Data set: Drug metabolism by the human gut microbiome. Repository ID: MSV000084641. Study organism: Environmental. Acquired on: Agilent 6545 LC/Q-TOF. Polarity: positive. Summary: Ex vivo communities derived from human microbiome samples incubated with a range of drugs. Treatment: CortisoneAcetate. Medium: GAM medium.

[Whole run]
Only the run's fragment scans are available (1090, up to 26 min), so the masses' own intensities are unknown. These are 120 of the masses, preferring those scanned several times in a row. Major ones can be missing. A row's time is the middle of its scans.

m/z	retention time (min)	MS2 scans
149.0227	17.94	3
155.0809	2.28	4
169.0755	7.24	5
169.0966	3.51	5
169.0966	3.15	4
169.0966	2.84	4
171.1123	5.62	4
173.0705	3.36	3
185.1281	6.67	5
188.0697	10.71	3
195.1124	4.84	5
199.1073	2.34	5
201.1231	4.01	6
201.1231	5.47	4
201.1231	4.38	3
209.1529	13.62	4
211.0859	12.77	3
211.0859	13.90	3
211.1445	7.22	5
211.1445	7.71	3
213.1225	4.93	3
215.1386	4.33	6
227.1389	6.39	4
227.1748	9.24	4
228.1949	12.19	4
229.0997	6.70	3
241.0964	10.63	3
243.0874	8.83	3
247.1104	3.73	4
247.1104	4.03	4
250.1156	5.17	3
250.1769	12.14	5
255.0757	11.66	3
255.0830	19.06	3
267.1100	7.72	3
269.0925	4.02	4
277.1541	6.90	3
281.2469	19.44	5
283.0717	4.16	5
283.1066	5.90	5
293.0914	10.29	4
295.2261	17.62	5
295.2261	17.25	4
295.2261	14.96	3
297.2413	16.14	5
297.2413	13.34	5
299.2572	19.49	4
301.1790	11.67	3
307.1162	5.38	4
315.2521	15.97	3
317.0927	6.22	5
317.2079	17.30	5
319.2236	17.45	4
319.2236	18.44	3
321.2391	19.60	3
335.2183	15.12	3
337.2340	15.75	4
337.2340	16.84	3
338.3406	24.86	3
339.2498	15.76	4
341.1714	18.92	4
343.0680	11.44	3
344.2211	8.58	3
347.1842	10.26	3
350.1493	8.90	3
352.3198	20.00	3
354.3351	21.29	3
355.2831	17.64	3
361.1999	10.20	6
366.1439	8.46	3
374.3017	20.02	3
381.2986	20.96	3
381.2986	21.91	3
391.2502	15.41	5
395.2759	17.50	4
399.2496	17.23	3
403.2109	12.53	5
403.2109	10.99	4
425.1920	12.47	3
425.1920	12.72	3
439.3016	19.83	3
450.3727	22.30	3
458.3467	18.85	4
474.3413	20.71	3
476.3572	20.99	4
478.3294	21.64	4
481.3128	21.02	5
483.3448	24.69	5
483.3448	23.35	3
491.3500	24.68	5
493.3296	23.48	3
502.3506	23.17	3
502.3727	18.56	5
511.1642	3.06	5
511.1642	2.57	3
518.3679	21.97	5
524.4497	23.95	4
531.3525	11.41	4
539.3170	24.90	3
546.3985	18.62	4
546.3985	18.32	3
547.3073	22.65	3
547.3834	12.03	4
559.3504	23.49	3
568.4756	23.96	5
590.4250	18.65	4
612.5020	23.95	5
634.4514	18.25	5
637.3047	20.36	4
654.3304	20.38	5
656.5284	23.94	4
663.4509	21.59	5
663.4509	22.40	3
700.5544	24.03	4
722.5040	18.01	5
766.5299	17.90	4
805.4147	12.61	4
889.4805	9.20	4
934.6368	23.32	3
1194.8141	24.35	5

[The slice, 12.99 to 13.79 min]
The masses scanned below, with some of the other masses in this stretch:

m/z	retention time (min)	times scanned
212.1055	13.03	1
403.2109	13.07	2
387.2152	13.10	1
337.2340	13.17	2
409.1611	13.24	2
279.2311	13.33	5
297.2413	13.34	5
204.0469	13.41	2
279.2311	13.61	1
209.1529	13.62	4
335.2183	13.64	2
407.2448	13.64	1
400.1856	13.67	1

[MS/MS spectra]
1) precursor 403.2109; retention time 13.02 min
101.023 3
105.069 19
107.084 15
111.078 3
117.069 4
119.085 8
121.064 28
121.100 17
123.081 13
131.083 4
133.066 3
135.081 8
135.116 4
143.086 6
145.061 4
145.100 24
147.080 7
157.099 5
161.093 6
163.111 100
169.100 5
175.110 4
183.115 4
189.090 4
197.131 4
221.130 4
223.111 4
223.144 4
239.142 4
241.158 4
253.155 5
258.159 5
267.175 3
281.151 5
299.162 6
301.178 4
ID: Likely formula C23H30O6 ([M+H]+, ion C23H31O6+). Likely class: Steroids and steroid derivatives.
Fragment ions:
  105.069 C8H9+
  107.084 C8H11+
  119.085 C9H11+
  121.064 C8H9O+
  121.100 C9H13+
  135.081 C9H11O+
  135.116 C10H15+
  145.100 C11H13+
  147.080 C10H11O+
  157.099 C12H13+
  163.111 C11H15O+
  169.100 C13H13+
  175.110 C12H15O+
  221.130 C17H17+
  223.111 C16H15O+
  241.158 C17H21O+
  281.151 C19H21O2+
  299.162 C19H23O3+

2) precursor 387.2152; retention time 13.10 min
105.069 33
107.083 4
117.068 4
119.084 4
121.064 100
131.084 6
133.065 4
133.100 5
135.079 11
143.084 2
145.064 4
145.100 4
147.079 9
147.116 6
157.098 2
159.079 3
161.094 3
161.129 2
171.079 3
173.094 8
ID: Likely formula C23H30O5 ([M+H]+, ion C23H31O5+). Likely class: Steroids and steroid derivatives.
Chance of each structure for C23H30O5 [M+H]+:
  17-hydroxy-3,20-dioxopregna-1,4-dien-21-yl acetate, CC(=O)OCC(=O)C1(O)CCC2C3CCC4=CC(=O)C=CC4(C)C3CCC21C 0.20
  CC(=O)OC1(C(=O)CO)CCC2C3CCC4=CC(=O)C=CC4(C)C3CCC21C 0.08
  not listed 0.72
Fragment ions:
  105.069 C8H9+
  119.084 C9H11+
  121.064 C8H9O+
  131.084 C10H11+
  133.100 C10H13+
  135.079 C9H11O+
  145.100 C11H13+
  147.079 C10H11O+
  147.116 C11H15+
  173.094 C12H13O+

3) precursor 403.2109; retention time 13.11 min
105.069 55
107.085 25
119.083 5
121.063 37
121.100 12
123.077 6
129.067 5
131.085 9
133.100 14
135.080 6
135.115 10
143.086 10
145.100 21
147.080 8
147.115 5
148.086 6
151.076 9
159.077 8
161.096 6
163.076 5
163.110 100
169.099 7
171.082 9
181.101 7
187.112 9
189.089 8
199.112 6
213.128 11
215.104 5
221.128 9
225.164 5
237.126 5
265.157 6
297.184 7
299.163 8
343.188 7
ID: Likely formula C23H30O6 ([M+H]+, ion C23H31O6+). Likely class: Steroids and steroid derivatives.
Fragment ions:
  105.069 C8H9+
  107.085 C8H11+
  121.100 C9H13+
  131.085 C10H11+
  133.100 C10H13+
  135.080 C9H11O+
  145.100 C11H13+
  147.080 C10H11O+
  147.115 C11H15+
  161.096 C11H13O+
  163.110 C11H15O+
  169.099 C13H13+
  181.101 C14H13+
  187.112 C13H15O+
  189.089 C12H13O2+
  199.112 C14H15O+
  215.104 C14H15O2+
  225.164 C17H21+
  237.126 C17H17O+
  265.157 C19H21O+
  297.184 C20H25O2+
  299.163 C19H23O3+
  343.188 C21H27O4+

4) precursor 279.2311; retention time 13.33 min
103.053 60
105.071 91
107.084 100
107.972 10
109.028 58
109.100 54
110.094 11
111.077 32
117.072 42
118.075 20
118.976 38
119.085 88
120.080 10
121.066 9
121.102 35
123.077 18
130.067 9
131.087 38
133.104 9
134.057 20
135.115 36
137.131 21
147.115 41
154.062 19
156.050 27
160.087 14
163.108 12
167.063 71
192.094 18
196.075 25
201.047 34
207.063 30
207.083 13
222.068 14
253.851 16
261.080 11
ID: Composition C18H31O2+; not identified further.

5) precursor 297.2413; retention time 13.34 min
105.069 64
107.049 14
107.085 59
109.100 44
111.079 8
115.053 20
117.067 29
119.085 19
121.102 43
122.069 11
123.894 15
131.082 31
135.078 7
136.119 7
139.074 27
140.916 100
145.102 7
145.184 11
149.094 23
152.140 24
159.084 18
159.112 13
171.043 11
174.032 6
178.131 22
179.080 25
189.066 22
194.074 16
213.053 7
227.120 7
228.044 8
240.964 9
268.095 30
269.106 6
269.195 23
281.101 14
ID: Tentative composition C18H33O3+. Much of the strong signal is not assigned to this ion.

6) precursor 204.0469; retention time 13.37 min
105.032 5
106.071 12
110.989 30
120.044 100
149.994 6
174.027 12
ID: Tentative composition C11H10NOS+.
Fragment ions:
  105.032 C7H5O+
  110.989 C5H3OS+
  120.044 C7H6NO+

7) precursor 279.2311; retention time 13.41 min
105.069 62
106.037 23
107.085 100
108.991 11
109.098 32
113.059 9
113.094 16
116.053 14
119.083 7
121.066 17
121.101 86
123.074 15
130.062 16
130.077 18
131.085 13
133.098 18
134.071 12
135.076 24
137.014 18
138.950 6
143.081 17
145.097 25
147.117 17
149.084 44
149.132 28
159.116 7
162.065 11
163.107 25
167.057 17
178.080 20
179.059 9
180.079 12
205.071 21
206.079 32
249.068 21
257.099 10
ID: Composition C18H31O2+; not identified further. Much of the strong signal is not assigned to this ion.

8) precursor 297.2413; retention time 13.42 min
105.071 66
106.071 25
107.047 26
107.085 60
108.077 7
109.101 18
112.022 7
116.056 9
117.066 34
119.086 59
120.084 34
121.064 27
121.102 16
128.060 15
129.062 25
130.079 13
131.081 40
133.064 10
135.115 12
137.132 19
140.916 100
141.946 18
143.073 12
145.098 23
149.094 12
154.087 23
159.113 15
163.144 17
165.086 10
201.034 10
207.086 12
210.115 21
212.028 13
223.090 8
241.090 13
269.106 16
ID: Tentative composition C18H33O3+. Much of the strong signal is not assigned to this ion.

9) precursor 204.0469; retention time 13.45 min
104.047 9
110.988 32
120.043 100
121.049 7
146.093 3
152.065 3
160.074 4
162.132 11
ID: Composition C11H10NOS+; not identified further.
Fragment ions:
  110.988 C5H3OS+
  120.043 C7H6NO+

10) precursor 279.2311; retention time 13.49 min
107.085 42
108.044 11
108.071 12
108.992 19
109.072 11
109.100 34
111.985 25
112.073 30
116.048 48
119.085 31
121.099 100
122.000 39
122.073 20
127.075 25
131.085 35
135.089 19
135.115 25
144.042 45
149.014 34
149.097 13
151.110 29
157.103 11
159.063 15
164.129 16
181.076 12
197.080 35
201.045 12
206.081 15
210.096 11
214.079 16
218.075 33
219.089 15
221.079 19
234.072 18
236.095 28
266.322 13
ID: Composition C18H31O2+; not identified further. Much of the strong signal is not assigned to this ion.

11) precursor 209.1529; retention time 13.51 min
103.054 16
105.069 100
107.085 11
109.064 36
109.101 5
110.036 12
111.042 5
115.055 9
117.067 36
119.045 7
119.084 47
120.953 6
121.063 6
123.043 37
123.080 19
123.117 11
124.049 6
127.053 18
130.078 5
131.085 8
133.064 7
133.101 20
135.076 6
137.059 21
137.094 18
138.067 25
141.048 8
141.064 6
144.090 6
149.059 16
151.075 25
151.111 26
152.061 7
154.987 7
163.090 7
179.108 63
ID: Likely formula C13H20O2 ([M+H]+, ion C13H21O2+).
Fragment ions:
  103.054 C8H7+
  105.069 C8H9+
  107.085 C8H11+
  109.064 C7H9O+
  109.101 C8H13+
  110.036 C6H6O2+•
  119.084 C9H11+
  121.063 C8H9O+
  123.043 C7H7O2+
  123.080 C8H11O+
  123.117 C9H15+
  131.085 C10H11+
  133.101 C10H13+
  137.059 C8H9O2+
  138.067 C8H10O2+•
  151.075 C9H11O2+
  151.111 C10H15O+

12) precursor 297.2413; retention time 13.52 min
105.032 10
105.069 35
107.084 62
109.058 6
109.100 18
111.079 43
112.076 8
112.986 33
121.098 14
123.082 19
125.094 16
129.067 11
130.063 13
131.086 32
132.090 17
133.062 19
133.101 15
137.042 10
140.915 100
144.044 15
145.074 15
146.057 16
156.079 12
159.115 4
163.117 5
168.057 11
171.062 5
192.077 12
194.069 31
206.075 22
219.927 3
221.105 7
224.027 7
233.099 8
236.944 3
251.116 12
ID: Tentative composition C18H33O3+. Much of the strong signal is not assigned to this ion.

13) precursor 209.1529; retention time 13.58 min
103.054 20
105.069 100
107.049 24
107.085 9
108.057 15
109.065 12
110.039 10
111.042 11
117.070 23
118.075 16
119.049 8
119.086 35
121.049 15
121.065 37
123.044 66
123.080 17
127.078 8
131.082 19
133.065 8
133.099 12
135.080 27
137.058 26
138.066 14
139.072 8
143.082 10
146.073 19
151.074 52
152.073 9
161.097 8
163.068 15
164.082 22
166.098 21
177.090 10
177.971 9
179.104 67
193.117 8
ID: Likely formula C13H20O2 ([M+H]+, ion C13H21O2+). A better scan would help confirm this.
Fragment ions:
  103.054 C8H7+
  105.069 C8H9+
  107.049 C7H7O+
  107.085 C8H11+
  108.057 C7H8O+•
  119.086 C9H11+
  121.065 C8H9O+
  123.044 C7H7O2+
  123.080 C8H11O+
  135.080 C9H11O+
  137.058 C8H9O2+
  138.066 C8H10O2+•
  151.074 C9H11O2+
  166.098 C10H14O2+•

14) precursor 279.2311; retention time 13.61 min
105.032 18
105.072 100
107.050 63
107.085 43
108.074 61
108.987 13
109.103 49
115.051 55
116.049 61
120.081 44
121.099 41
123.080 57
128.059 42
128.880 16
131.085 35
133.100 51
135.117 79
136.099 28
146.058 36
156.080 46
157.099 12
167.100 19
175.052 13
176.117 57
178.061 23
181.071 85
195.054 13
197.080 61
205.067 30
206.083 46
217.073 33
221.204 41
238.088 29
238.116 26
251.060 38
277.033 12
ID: By mass alone: 133.100 C10H13+, 123.080 C8H11O+, 107.085 C8H11+, 107.050 C7H7O+.

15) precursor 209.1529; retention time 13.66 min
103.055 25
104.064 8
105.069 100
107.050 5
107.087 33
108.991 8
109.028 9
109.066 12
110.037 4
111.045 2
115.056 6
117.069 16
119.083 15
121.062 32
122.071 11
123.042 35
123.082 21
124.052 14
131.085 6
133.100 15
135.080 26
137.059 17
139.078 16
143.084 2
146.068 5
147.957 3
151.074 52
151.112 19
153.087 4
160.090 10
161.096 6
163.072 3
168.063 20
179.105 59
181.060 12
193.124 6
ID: Likely formula C13H20O2 ([M+H]+, ion C13H21O2+). A better scan would help confirm this.
Fragment ions:
  105.069 C8H9+
  107.050 C7H7O+
  109.028 C6H5O2+
  124.052 C7H8O2+•
  131.085 C10H11+
  133.100 C10H13+
  135.080 C9H11O+
  137.059 C8H9O2+
  151.074 C9H11O2+
  179.105 C11H15O2+

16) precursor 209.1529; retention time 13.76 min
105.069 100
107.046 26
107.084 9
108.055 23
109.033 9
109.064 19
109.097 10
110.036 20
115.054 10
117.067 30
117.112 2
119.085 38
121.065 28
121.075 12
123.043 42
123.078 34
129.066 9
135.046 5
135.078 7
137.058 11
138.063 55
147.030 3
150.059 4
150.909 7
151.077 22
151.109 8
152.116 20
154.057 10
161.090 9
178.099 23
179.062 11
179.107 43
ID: Likely formula C13H20O2 ([M+H]+, ion C13H21O2+).

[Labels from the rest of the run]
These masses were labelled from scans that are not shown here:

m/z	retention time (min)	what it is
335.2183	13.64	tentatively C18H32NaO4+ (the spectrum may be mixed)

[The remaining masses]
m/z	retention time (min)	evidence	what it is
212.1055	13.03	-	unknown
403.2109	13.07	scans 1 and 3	probably C23H30O6 [M+H]+
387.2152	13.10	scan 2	probably C23H30O5 [M+H]+
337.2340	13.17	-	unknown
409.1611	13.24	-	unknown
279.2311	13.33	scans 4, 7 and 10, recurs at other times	probably C18H31O2+ (perhaps background, or a peak's tail)
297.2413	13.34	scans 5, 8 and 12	tentatively C18H33O3+ (the spectrum may be mixed)
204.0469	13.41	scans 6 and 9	tentatively C11H10NOS+
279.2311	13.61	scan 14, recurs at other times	unknown (perhaps background, or a peak's tail)
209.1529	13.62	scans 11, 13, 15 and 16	probably C13H20O2 [M+H]+
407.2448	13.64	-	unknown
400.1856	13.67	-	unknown